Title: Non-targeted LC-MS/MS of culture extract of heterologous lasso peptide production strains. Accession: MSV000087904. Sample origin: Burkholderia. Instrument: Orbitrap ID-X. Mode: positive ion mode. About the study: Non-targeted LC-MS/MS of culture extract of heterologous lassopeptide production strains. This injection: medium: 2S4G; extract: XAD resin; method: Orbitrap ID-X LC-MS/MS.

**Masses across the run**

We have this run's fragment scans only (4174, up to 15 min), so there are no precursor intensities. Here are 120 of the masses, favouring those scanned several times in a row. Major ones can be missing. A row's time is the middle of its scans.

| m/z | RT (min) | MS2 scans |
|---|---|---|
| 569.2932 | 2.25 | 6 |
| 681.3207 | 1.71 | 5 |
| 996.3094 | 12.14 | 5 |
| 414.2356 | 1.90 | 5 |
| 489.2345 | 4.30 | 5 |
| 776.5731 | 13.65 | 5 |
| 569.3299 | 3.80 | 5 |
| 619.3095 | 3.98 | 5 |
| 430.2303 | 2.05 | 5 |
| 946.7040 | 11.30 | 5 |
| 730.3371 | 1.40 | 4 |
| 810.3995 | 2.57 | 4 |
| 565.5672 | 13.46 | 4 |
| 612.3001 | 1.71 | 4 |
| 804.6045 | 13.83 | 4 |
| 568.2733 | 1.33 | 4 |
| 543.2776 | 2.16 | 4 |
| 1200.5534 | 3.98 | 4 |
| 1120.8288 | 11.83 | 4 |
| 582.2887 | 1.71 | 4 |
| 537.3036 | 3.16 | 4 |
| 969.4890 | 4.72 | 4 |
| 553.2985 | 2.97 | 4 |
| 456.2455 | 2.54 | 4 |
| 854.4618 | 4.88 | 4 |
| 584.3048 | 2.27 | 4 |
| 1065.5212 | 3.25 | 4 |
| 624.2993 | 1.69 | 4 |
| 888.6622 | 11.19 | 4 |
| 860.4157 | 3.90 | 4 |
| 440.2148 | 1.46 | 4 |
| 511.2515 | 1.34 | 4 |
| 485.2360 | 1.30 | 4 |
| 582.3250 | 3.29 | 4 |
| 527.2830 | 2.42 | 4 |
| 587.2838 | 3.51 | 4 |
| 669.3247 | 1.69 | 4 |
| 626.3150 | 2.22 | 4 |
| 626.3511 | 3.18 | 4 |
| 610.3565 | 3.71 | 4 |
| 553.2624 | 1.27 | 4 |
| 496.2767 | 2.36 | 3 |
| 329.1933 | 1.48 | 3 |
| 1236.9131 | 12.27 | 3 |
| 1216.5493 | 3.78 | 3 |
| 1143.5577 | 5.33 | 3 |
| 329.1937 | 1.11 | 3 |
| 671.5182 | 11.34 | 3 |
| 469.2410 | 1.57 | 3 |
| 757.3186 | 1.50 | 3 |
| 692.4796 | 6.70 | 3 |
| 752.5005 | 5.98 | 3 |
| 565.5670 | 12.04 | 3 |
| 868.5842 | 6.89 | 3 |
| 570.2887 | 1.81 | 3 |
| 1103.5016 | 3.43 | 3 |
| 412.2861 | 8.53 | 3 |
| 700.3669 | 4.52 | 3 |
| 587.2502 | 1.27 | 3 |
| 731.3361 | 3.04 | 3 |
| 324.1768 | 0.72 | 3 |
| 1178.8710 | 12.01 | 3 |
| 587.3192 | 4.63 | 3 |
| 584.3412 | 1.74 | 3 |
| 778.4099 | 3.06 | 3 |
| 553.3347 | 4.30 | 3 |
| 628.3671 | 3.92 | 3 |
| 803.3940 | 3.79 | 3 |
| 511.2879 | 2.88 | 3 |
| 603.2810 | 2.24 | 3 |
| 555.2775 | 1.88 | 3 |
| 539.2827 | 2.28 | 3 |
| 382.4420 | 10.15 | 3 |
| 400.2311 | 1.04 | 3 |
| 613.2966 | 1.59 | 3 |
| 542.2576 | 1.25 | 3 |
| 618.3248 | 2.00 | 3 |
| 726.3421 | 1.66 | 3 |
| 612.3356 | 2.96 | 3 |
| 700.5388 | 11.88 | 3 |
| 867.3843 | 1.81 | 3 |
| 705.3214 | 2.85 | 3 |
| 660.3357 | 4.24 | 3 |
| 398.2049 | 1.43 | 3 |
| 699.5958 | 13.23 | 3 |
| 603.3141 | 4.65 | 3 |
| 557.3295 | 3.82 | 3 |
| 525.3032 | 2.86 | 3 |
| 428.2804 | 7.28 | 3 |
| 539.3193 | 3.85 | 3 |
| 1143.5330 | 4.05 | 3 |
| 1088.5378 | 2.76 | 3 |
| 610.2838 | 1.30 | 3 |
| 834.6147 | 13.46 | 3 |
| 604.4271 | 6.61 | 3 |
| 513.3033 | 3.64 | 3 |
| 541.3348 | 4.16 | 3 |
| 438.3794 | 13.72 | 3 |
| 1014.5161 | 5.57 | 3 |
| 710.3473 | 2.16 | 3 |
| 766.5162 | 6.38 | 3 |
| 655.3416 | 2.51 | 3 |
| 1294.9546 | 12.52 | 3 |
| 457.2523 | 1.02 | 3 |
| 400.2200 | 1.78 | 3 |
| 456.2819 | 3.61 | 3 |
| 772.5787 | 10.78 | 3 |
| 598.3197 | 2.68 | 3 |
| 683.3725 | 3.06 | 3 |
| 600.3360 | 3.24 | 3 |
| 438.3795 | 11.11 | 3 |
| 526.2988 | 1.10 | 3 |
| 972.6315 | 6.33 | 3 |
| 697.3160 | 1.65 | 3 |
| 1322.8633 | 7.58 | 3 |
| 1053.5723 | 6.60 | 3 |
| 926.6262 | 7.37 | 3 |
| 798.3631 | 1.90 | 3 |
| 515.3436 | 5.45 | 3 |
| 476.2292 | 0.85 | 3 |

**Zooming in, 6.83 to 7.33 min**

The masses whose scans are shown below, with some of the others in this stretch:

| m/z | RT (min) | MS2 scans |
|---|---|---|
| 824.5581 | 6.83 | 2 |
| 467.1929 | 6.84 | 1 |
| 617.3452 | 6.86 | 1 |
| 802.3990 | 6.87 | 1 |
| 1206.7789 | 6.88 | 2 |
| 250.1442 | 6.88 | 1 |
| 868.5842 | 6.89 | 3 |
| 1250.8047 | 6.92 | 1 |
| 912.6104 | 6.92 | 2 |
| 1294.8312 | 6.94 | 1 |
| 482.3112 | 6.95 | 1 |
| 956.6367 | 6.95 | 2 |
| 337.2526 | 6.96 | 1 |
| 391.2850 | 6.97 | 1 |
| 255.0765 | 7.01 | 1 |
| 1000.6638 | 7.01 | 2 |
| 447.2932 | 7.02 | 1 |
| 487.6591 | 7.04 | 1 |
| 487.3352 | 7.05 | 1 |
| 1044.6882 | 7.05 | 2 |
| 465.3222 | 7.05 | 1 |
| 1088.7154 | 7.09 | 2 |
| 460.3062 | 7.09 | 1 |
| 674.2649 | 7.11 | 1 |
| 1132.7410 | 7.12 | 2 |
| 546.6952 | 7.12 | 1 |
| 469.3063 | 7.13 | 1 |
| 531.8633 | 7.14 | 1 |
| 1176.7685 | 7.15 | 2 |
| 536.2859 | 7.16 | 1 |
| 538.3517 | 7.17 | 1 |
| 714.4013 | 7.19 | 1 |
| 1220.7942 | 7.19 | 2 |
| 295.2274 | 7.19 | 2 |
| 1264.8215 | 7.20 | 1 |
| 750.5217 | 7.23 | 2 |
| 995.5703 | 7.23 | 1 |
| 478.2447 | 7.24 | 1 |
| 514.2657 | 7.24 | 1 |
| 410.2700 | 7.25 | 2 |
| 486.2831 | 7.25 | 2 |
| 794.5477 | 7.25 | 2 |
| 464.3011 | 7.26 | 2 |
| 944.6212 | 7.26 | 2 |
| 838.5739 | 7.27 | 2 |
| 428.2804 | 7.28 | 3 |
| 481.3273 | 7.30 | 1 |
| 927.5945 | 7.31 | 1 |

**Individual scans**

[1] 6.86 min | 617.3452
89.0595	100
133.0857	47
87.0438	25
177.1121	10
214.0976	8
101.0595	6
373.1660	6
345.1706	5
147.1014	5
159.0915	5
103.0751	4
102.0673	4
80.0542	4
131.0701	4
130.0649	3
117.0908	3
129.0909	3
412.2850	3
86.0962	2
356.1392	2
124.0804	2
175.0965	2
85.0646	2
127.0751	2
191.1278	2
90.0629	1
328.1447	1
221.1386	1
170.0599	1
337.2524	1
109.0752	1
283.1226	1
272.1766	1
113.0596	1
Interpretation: Likely formula C34H44N6O5 ([M+H]+, ion C34H45N6O5+). Confidence 0.91. Class: Polypeptides. A better scan would help confirm this.
Peak assignments:
m/z 373.1660 C22H21N4O2+
m/z 214.0976 C12H12N3O+
m/z 159.0915 C10H11N2+
m/z 147.1014 C7H15O3+
m/z 103.0751 C5H11O2+
m/z 101.0595 C5H9O2+
m/z 87.0438 C4H7O2+

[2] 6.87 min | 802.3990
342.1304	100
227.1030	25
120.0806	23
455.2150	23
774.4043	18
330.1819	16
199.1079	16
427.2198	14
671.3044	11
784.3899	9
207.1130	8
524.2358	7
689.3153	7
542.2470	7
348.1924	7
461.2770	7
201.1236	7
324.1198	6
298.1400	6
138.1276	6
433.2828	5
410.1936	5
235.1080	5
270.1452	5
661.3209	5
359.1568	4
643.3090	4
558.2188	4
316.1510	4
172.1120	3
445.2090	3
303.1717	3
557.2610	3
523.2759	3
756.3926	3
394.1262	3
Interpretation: Precursor loses CO to 774.4043. By mass alone: 138.1276 C9H16N+, 120.0806 C8H10N+. Often a marker: 120.0806 (phenylalanine immonium); isomers are possible.

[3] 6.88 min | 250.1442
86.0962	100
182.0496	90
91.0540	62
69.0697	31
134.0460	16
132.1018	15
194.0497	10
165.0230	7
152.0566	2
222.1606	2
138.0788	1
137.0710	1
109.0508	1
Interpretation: Ion formula C14H20NO3+; adduct and structure open. Confidence 0.97. Class: Carboxylic acids and derivatives. A better scan would help confirm this.
Peak assignments:
m/z 132.1018 C6H14NO2+
m/z 91.0540 C7H7+
m/z 86.0962 C5H12N+
m/z 69.0697 C5H9+

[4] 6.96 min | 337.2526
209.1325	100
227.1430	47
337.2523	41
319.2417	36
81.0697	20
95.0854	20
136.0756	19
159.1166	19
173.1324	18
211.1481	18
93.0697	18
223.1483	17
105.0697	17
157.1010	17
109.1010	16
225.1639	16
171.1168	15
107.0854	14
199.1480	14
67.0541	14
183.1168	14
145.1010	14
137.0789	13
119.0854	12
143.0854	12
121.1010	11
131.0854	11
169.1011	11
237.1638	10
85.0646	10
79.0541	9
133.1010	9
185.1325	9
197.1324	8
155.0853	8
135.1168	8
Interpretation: Ion formula C24H33O+; adduct and structure open. Confidence 0.92.
Peak assignments:
m/z 337.2523 precursor
m/z 319.2417 C24H31+ loss of H2O
m/z 237.1638 C18H21+
m/z 227.1430 C16H19O+
m/z 225.1639 C17H21+
m/z 223.1483 C17H19+
m/z 211.1481 C16H19+
m/z 209.1325 C16H17+
m/z 199.1480 C15H19+
m/z 197.1324 C15H17+
m/z 185.1325 C14H17+
m/z 183.1168 C14H15+
m/z 173.1324 C13H17+
m/z 171.1168 C13H15+
m/z 169.1011 C13H13+
m/z 159.1166 C12H15+
m/z 157.1010 C12H13+
m/z 145.1010 C11H13+
m/z 143.0854 C11H11+
m/z 135.1168 C10H15+
m/z 133.1010 C10H13+
m/z 131.0854 C10H11+
m/z 121.1010 C9H13+
m/z 119.0854 C9H11+
m/z 109.1010 C8H13+
m/z 107.0854 C8H11+
m/z 105.0697 C8H9+
m/z 95.0854 C7H11+
m/z 93.0697 C7H9+
m/z 85.0646 C5H9O+
m/z 81.0697 C6H9+
m/z 79.0541 C6H7+
m/z 67.0541 C5H7+

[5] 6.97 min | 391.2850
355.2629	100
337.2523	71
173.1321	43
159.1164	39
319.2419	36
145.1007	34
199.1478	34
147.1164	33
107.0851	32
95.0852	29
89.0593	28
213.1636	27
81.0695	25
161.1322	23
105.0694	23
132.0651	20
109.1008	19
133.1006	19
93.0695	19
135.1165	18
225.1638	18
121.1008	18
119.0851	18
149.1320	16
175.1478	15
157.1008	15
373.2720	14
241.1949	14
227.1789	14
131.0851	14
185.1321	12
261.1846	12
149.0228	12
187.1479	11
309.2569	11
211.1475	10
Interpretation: Likely formula C24H38O4 ([M+H]+, ion C24H39O4+). Confidence 0.78. Class: Steroids and steroid derivatives.
Possible structures for C24H38O4 [M+H]+ (probability):
0.06 3beta,6beta-Dihydroxychol-4-en-24-oic Acid, CC(CCC(=O)O)C1CCC2C3CC(O)C4=CC(O)CCC4(C)C3CCC12C
0.06 3beta,7beta-Dihydroxychol-5-en-24-oic Acid, CC(CCC(=O)O)C1CCC2C3C(O)C=C4CC(O)CCC4(C)C3CCC12C
0.88 other
Peak assignments:
m/z 355.2629 C24H35O2+ loss of 2 H2O
m/z 337.2523 C24H33O+ loss of 3 H2O
m/z 319.2419 C24H31+
m/z 309.2569 C23H33+
m/z 261.1846 C17H25O2+
m/z 241.1949 C18H25+
m/z 227.1789 C17H23+
m/z 213.1636 C16H21+
m/z 211.1475 C16H19+
m/z 199.1478 C15H19+
m/z 187.1479 C14H19+
m/z 185.1321 C14H17+
m/z 175.1478 C13H19+
m/z 173.1321 C13H17+
m/z 161.1322 C12H17+
m/z 159.1164 C12H15+
m/z 157.1008 C12H13+
m/z 149.1320 C11H17+
m/z 149.0228 C8H5O3+
m/z 147.1164 C11H15+
m/z 145.1007 C11H13+
m/z 135.1165 C10H15+
m/z 133.1006 C10H13+
m/z 131.0851 C10H11+
m/z 121.1008 C9H13+
m/z 119.0851 C9H11+
m/z 109.1008 C8H13+
m/z 107.0851 C8H11+
m/z 105.0694 C8H9+
m/z 95.0852 C7H11+
m/z 93.0695 C7H9+
m/z 81.0695 C6H9+

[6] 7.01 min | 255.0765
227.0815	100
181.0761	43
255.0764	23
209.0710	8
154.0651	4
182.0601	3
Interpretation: Likely formula C14H10N2O3 ([M+H]+, ion C14H11N2O3+). Confidence 1.00.
Possible structures for C14H10N2O3 [M+H]+ (probability):
0.15 9H-Pyrido(3,4-b)indole-3-carboxylic acid, 1-acetyl-, CC(=O)c1nc(C(=O)O)cc2c1[nH]c1ccccc12
0.05 O=C(O)c1cc2c([nH]c3ccccc32)c(C=CO)n1 (in silico)
0.03 5-methyl-4-oxo-1H-1,10-phenanthroline-2-carboxylic acid, Cc1cc2cccnc2c2[nH]c(C(=O)O)cc(=O)c12
0.77 other
Peak assignments:
m/z 255.0764 precursor
m/z 227.0815 C13H11N2O2+ loss of CO
m/z 209.0710 C13H9N2O+ loss of CH2O2
m/z 181.0761 C12H9N2+ loss of C2H2O3
m/z 154.0651 C11H8N+

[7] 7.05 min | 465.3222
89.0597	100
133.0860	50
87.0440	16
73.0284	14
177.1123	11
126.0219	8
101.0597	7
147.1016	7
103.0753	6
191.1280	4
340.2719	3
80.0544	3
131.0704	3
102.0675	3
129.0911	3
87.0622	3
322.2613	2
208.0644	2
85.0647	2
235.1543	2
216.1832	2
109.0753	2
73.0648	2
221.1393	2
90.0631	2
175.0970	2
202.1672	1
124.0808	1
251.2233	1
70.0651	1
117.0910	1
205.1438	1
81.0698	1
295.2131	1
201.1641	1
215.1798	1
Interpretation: Ranked ion formulas (unconfirmed): C27H45O6+ 0.58. Assuming C27H45O6+: peaks explained: 147.1016 C7H15O3+, 103.0753 C5H11O2+, 101.0597 C5H9O2+, 87.0440 C4H7O2+, 73.0284 C3H5O2+.

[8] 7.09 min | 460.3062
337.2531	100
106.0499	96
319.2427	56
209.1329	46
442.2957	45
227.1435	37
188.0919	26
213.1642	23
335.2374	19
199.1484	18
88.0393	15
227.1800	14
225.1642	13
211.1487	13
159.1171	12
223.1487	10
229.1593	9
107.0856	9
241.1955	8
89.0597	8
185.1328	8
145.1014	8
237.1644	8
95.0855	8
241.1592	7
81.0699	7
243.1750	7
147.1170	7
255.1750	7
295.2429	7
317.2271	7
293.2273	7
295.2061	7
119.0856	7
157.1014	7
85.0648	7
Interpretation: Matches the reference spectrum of Ser-CA. Formula C27H45NO7, ion [M+H-2H2O]+, structure CC(CCC(=O)NC(CO)C(=O)O)C1CCC2C3C(O)CC4CC(O)CCC4(C)C3CC(O)C12C.
Peak assignments:
m/z 442.2957 C27H40NO4+ loss of H2O
m/z 337.2531 C24H33O+
m/z 319.2427 C24H31+
m/z 295.2429 C22H31+
m/z 295.2061 C21H27O+
m/z 255.1750 C18H23O+
m/z 243.1750 C17H23O+
m/z 241.1955 C18H25+
m/z 241.1592 C17H21O+
m/z 237.1644 C18H21+
m/z 229.1593 C16H21O+
m/z 227.1800 C17H23+
m/z 227.1435 C16H19O+
m/z 225.1642 C17H21+
m/z 223.1487 C17H19+
m/z 213.1642 C16H21+
m/z 211.1487 C16H19+
m/z 209.1329 C16H17+
m/z 199.1484 C15H19+
m/z 188.0919 C8H14NO4+
m/z 185.1328 C14H17+
m/z 159.1171 C12H15+
m/z 157.1014 C12H13+
m/z 147.1170 C11H15+
m/z 145.1014 C11H13+
m/z 119.0856 C9H11+
m/z 107.0856 C8H11+
m/z 106.0499 C3H8NO3+
m/z 95.0855 C7H11+
m/z 88.0393 C3H6NO2+
m/z 85.0648 C5H9O+
m/z 81.0699 C6H9+

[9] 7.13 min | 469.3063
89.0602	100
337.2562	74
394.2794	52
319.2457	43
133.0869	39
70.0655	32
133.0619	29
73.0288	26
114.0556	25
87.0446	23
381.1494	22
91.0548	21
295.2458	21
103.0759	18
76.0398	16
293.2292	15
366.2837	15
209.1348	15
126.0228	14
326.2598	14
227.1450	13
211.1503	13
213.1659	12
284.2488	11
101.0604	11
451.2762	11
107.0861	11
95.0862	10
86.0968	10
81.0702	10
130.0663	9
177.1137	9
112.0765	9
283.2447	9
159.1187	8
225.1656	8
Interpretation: Tentative composition C28H41N2O4+. Confidence 0.72.
Peak assignments:
m/z 326.2598 C23H34O+•
m/z 284.2488 C21H32+•
m/z 114.0556 C5H8NO2+
m/z 112.0765 C6H10NO+
m/z 107.0861 C8H11+
m/z 103.0759 C5H11O2+
m/z 101.0604 C5H9O2+
m/z 95.0862 C7H11+
m/z 91.0548 C7H7+
m/z 87.0446 C4H7O2+
m/z 86.0968 C5H12N+
m/z 81.0702 C6H9+
m/z 76.0398 C2H6NO2+
m/z 73.0288 C3H5O2+
m/z 70.0655 C4H8N+

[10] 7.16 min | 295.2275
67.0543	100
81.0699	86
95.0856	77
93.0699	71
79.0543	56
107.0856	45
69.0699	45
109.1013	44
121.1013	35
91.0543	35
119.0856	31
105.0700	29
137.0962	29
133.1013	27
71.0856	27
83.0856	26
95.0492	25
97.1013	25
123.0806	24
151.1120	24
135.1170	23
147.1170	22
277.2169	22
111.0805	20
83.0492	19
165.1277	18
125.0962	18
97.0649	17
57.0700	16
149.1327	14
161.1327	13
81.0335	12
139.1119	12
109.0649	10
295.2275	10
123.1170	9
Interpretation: Ion formula C18H31O3+; adduct and structure open. Confidence 1.00.
Peak assignments:
m/z 295.2275 precursor
m/z 277.2169 C18H29O2+ loss of H2O
m/z 165.1277 C11H17O+
m/z 161.1327 C12H17+
m/z 151.1120 C10H15O+
m/z 149.1327 C11H17+
m/z 147.1170 C11H15+
m/z 139.1119 C9H15O+
m/z 137.0962 C9H13O+
m/z 135.1170 C10H15+
m/z 133.1013 C10H13+
m/z 125.0962 C8H13O+
m/z 123.1170 C9H15+
m/z 123.0806 C8H11O+
m/z 121.1013 C9H13+
m/z 119.0856 C9H11+
m/z 111.0805 C7H11O+
m/z 109.1013 C8H13+
m/z 109.0649 C7H9O+
m/z 107.0856 C8H11+
m/z 105.0700 C8H9+
m/z 97.1013 C7H13+
m/z 97.0649 C6H9O+
m/z 95.0856 C7H11+
m/z 95.0492 C6H7O+
m/z 93.0699 C7H9+
m/z 91.0543 C7H7+
m/z 83.0856 C6H11+
m/z 83.0492 C5H7O+
m/z 81.0699 C6H9+
m/z 81.0335 C5H5O+
m/z 79.0543 C6H7+
m/z 71.0856 C5H11+
m/z 69.0699 C5H9+
m/z 67.0543 C5H7+
m/z 57.0700 C4H9+

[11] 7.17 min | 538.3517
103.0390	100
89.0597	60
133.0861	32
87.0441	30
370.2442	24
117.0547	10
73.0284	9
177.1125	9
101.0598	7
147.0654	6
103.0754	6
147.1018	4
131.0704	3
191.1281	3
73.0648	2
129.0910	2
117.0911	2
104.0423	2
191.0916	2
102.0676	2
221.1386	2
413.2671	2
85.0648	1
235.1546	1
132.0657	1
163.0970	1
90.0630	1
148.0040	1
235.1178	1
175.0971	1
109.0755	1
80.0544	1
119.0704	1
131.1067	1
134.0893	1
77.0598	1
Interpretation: Ranked ion formulas (unconfirmed): C26H53NO8P+ 0.71. The first would be C26H52NO8P as [M+H]+. Assuming C26H53NO8P+: fragment formulas: 177.1125 C8H17O4+, 147.0654 C6H11O4+, 133.0861 C6H13O3+, 117.0547 C5H9O3+, 103.0754 C5H11O2+, 103.0390 C4H7O3+, 101.0598 C5H9O2+, 89.0597 C4H9O2+, 87.0441 C4H7O2+, 73.0284 C3H5O2+.

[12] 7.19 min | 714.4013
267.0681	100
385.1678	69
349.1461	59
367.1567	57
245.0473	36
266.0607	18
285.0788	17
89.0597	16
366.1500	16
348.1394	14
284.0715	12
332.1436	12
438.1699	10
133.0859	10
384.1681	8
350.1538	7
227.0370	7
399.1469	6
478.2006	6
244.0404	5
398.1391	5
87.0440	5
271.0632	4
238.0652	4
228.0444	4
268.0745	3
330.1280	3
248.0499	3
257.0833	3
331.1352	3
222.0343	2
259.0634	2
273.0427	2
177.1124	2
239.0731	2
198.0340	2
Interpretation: By mass alone: 133.0859 C6H13O3+, 89.0597 C4H9O2+. Often a marker: 89.0597 (polyethylene glycol unit); isomers are possible. Ranked ion formulas (unconfirmed): C43H56NO8+ 0.35.

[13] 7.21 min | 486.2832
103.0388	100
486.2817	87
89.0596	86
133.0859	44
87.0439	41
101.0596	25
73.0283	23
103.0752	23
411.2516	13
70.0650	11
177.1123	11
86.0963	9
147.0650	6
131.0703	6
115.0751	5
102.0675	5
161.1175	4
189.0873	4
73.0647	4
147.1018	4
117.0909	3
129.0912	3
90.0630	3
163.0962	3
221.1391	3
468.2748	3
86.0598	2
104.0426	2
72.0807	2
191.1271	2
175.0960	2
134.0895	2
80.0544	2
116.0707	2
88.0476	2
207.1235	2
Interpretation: Likely formula C26H41NO6 ([M+Na]+, ion C26H41NNaO6+). This ion alone may not settle the call. Confidence 0.90.
Peak assignments:
m/z 486.2817 precursor
m/z 411.2516 C24H36NaO4+ loss of C2H5NO2
m/z 161.1175 C8H17O3+
m/z 147.1018 C7H15O3+
m/z 147.0650 C6H11O4+
m/z 131.0703 C6H11O3+
m/z 115.0751 C6H11O2+
m/z 103.0752 C5H11O2+
m/z 103.0388 C4H7O3+
m/z 101.0596 C5H9O2+
m/z 87.0439 C4H7O2+
m/z 86.0963 C5H12N+
m/z 73.0647 C4H9O+
m/z 73.0283 C3H5O2+
m/z 70.0650 C4H8N+

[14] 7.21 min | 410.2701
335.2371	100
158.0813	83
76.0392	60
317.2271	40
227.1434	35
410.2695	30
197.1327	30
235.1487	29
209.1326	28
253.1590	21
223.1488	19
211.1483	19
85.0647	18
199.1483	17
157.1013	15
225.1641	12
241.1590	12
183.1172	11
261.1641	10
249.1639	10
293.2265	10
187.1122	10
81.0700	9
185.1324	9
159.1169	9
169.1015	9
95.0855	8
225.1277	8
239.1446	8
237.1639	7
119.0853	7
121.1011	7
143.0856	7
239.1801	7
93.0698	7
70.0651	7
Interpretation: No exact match. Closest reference: Glycoursodeoxycholic acid, CC(CCC(=O)NCC(=O)O)C1CCC2C3C(O)CC4CC(O)CCC4(C)C3CCC12C ([M+H-2H2O]+ 414.3003), shifted by -4.0313 (-H4). That gives C26H36NO3+. The formula is firmer than the structure.
Peak assignments:
m/z 410.2695 precursor
m/z 335.2371 C24H31O+ loss of C2H5NO2
m/z 317.2271 C24H29+ loss of C2H7NO3
m/z 239.1801 C18H23+
m/z 237.1639 C18H21+
m/z 235.1487 C18H19+
m/z 225.1641 C17H21+
m/z 225.1277 C16H17O+
m/z 223.1488 C17H19+
m/z 211.1483 C16H19+
m/z 209.1326 C16H17+
m/z 199.1483 C15H19+
m/z 197.1327 C15H17+
m/z 185.1324 C14H17+
m/z 183.1172 C14H15+
m/z 169.1015 C13H13+
m/z 159.1169 C12H15+
m/z 158.0813 C7H12NO3+
m/z 157.1013 C12H13+
m/z 143.0856 C11H11+
m/z 121.1011 C9H13+
m/z 119.0853 C9H11+
m/z 95.0855 C7H11+
m/z 93.0698 C7H9+
m/z 85.0647 C5H9O+
m/z 81.0700 C6H9+
m/z 76.0392 C2H6NO2+

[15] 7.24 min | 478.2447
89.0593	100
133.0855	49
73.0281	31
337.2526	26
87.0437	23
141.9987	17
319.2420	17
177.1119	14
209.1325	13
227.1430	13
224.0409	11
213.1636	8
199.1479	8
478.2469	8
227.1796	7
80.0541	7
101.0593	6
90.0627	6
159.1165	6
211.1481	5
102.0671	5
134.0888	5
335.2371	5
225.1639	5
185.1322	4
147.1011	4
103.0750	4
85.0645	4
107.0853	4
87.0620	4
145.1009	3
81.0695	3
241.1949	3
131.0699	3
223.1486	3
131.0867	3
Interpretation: Ranked ion formulas (unconfirmed): C25H36NO8+ 0.72. Assuming C25H36NO8+: assigned ions: 337.2526 C24H33O+, 335.2371 C24H31O+, 319.2420 C24H31+, 227.1796 C17H23+, 227.1430 C16H19O+, 225.1639 C17H21+, 224.0409 C6H10NO8+, 213.1636 C16H21+, 211.1481 C16H19+, 209.1325 C16H17+, 199.1479 C15H19+, 185.1322 C14H17+, 177.1119 C8H17O4+, 159.1165 C12H15+, 147.1011 C7H15O3+, 133.0855 C6H13O3+, 103.0750 C5H11O2+, 101.0593 C5H9O2+, 89.0593 C4H9O2+, 87.0437 C4H7O2+, 73.0281 C3H5O2+.

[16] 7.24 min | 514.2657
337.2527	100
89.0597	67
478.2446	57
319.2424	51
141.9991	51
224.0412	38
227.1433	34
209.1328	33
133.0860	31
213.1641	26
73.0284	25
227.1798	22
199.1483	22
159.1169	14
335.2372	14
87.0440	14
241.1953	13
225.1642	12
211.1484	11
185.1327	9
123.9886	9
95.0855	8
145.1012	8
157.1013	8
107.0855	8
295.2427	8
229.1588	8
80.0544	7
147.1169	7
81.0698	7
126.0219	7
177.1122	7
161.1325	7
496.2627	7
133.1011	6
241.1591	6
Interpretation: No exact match. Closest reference: Taurocholic acid, CC(CCC(=O)NCCS(=O)(=O)O)C1CCC2C3C(O)CC4CC(O)CCC4(C)C3CC(O)C12C ([M+H-H2O]+ 498.2884), shifted by +15.9772 (+S -O). That gives C26H44NO5S2+. The formula is firmer than the structure.
Peak assignments:
m/z 478.2446 C26H40NO3S2+ loss of 2 H2O
m/z 337.2527 C24H33O+
m/z 319.2424 C24H31+
m/z 295.2427 C22H31+
m/z 241.1953 C18H25+
m/z 241.1591 C17H21O+
m/z 229.1588 C16H21O+
m/z 227.1798 C17H23+
m/z 227.1433 C16H19O+
m/z 225.1642 C17H21+
m/z 224.0412 C7H14NO3S2+
m/z 213.1641 C16H21+
m/z 211.1484 C16H19+
m/z 209.1328 C16H17+
m/z 199.1483 C15H19+
m/z 185.1327 C14H17+
m/z 161.1325 C12H17+
m/z 159.1169 C12H15+
m/z 157.1013 C12H13+
m/z 147.1169 C11H15+
m/z 145.1012 C11H13+
m/z 141.9991 C2H8NO2S2+
m/z 133.1011 C10H13+
m/z 126.0219 C2H8NO3S+

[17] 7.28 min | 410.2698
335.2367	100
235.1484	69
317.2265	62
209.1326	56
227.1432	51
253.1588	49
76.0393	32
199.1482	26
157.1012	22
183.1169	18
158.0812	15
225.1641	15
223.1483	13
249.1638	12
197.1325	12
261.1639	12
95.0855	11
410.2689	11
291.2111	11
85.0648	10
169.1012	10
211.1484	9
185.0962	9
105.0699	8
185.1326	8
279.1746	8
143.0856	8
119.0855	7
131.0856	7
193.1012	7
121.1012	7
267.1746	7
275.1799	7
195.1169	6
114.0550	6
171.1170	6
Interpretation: Tentative composition C26H36NO3+. Confidence 0.77.
Peak assignments:
m/z 410.2689 precursor
m/z 335.2367 C24H31O+ loss of C2H5NO2
m/z 317.2265 C24H29+ loss of C2H7NO3
m/z 291.2111 C22H27+
m/z 279.1746 C20H23O+
m/z 275.1799 C21H23+
m/z 267.1746 C19H23O+
m/z 261.1639 C20H21+
m/z 253.1588 C18H21O+
m/z 249.1638 C19H21+
m/z 235.1484 C18H19+
m/z 227.1432 C16H19O+
m/z 225.1641 C17H21+
m/z 223.1483 C17H19+
m/z 211.1484 C16H19+
m/z 209.1326 C16H17+
m/z 199.1482 C15H19+
m/z 197.1325 C15H17+
m/z 195.1169 C15H15+
m/z 193.1012 C15H13+
m/z 185.1326 C14H17+
m/z 185.0962 C13H13O+
m/z 183.1169 C14H15+
m/z 171.1170 C13H15+
m/z 169.1012 C13H13+
m/z 158.0812 C7H12NO3+
m/z 157.1012 C12H13+
m/z 143.0856 C11H11+
m/z 131.0856 C10H11+
m/z 121.1012 C9H13+
m/z 119.0855 C9H11+
m/z 114.0550 C5H8NO2+
m/z 105.0699 C8H9+
m/z 95.0855 C7H11+
m/z 85.0648 C5H9O+
m/z 76.0393 C2H6NO2+

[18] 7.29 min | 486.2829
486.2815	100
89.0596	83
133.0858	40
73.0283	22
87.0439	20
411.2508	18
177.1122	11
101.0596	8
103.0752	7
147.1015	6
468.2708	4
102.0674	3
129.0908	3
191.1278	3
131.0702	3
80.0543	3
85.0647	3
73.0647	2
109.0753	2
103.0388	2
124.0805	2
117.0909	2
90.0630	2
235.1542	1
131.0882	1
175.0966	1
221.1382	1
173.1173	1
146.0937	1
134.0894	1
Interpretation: Tentatively 7-oxo-glycodeoxycholate, CC(CCC(=O)NCC(=O)O)C1CCC2C3C(=O)CC4CC(O)CCC4(C)C3CC(O)C12C (C26H41NO6, [M+Na]+). Confidence 0.56. Class: Steroids and steroid derivatives. This ion alone may not settle the call.
Peak assignments:
m/z 486.2815 precursor
m/z 468.2708 C26H39NNaO5+ loss of H2O
m/z 411.2508 C24H36NaO4+ loss of C2H5NO2
m/z 147.1015 C7H15O3+
m/z 103.0752 C5H11O2+
m/z 101.0596 C5H9O2+
m/z 87.0439 C4H7O2+
m/z 73.0283 C3H5O2+

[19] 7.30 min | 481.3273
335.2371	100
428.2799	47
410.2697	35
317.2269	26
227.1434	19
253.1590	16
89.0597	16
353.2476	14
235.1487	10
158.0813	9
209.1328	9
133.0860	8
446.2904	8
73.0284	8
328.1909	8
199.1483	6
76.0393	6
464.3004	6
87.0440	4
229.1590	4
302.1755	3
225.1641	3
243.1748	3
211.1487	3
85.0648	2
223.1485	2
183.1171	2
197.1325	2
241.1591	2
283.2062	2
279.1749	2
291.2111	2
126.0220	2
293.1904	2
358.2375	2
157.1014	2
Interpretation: Appears at about the same time as scan 18, and the two masses fit one molecule, C26H41NO6, as [M+Na]+ there and [M+NH4]+ here. Tentatively 7-oxo-glycodeoxycholate, CC(CCC(=O)NCC(=O)O)C1CCC2C3C(=O)CC4CC(O)CCC4(C)C3CC(O)C12C (C26H41NO6, [M+NH4]+). Confidence 0.59. Class: Steroids and steroid derivatives.
Possible structures for C26H41NO6 [M+NH4]+ (probability):
0.59 7-oxo-glycodeoxycholate, CC(CCC(=O)NCC(=O)O)C1CCC2C3C(=O)CC4CC(O)CCC4(C)C3CC(O)C12C
0.41 other
Peak assignments:
m/z 464.3004 C26H42NO6+ loss of NH3
m/z 446.2904 C26H40NO5+ loss of H2O + NH3
m/z 428.2799 C26H38NO4+ loss of 2 H2O + NH3
m/z 410.2697 C26H36NO3+
m/z 353.2476 C24H33O2+
m/z 335.2371 C24H31O+
m/z 317.2269 C24H29+
m/z 253.1590 C18H21O+
m/z 235.1487 C18H19+
m/z 229.1590 C16H21O+
m/z 227.1434 C16H19O+
m/z 209.1328 C16H17+
m/z 199.1483 C15H19+
m/z 158.0813 C7H12NO3+
m/z 87.0440 C4H7O2+
m/z 76.0393 C2H6NO2+
m/z 73.0284 C3H5O2+

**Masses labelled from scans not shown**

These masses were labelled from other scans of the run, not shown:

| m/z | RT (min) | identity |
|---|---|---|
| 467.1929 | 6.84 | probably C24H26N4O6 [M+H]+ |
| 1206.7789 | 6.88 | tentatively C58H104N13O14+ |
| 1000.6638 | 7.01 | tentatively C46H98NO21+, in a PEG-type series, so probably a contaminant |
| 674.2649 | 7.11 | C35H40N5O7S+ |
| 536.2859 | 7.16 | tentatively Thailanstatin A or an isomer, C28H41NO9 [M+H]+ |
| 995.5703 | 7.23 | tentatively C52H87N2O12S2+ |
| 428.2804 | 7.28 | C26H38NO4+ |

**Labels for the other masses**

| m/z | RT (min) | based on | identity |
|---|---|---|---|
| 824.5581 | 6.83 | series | probably an ethoxylated polymer, in a series with steps of C2H4O |
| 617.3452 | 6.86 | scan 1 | probably C34H44N6O5 [M+H]+ |
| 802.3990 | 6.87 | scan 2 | not assigned |
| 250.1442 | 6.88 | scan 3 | probably C14H20NO3+ |
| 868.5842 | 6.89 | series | probably an ethoxylated polymer, in a series with steps of C2H4O |
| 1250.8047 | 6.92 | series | probably an ethoxylated polymer, in a series with steps of C2H4O |
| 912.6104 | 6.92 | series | probably an ethoxylated polymer, in a series with steps of C2H4O |
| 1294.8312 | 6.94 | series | probably an ethoxylated polymer, in a series with steps of C2H4O |
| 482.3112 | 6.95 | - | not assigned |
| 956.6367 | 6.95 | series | probably an ethoxylated polymer, in a series with steps of C2H4O |
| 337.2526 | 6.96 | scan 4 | C24H33O+ |
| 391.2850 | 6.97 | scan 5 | probably C24H38O4 [M+H]+ |
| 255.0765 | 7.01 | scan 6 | probably C14H10N2O3 [M+H]+ |
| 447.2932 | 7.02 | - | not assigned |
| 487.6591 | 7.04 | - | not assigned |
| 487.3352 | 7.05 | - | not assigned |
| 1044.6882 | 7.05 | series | probably an ethoxylated polymer, in a series with steps of C2H4O |
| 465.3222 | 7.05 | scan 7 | not assigned |
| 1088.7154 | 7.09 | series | probably an ethoxylated polymer, in a series with steps of C2H4O |
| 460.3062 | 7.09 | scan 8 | putatively Ser-CA, C27H45NO7 [M+H-2H2O]+ |
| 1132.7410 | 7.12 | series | probably an ethoxylated polymer, in a series with steps of C2H4O |
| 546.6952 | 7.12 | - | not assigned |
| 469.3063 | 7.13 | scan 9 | tentatively C28H41N2O4+ |
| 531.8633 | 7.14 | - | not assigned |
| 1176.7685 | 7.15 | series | probably an ethoxylated polymer, in a series with steps of C2H4O |
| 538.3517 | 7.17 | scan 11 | not assigned |
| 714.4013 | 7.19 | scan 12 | not assigned |
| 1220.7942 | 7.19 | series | probably an ethoxylated polymer, in a series with steps of C2H4O |
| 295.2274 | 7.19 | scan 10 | C18H31O3+ |
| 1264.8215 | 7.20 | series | probably an ethoxylated polymer, in a series with steps of C2H4O |
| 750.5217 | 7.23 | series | probably an ethoxylated polymer, in a series with steps of C2H4O |
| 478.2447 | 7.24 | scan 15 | not assigned |
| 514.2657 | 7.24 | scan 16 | C26H44NO5S2+ |
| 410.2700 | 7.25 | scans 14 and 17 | C26H36NO3+ |
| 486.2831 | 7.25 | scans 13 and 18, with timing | probably [M+Na]+ of the molecule that gives 481.3273 (tentatively 7-oxo-glycodeoxycholate) |
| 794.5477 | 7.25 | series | probably an ethoxylated polymer, in a series with steps of C2H4O |
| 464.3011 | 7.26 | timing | probably [M+H]+ of the molecule that gives 481.3273 (tentatively 7-oxo-glycodeoxycholate) |
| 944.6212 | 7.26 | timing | probably [2M+NH4]+ of the molecule that gives 481.3273 (tentatively 7-oxo-glycodeoxycholate) |
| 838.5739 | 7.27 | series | probably an ethoxylated polymer, in a series with steps of C2H4O |
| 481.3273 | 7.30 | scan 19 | tentatively 7-oxo-glycodeoxycholate, C26H41NO6 [M+NH4]+ |
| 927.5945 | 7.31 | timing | probably [2M+H]+ of the molecule that gives 481.3273 (tentatively 7-oxo-glycodeoxycholate) |

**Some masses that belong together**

- At 7.30 min, 5 masses probably come from one molecule, tentatively 7-oxo-glycodeoxycholate (C26H41NO6): 481.3273 [M+NH4]+, 464.3011 [M+H]+, 486.2831 [M+Na]+, 927.5945 [2M+H]+ and 944.6212 [2M+NH4]+.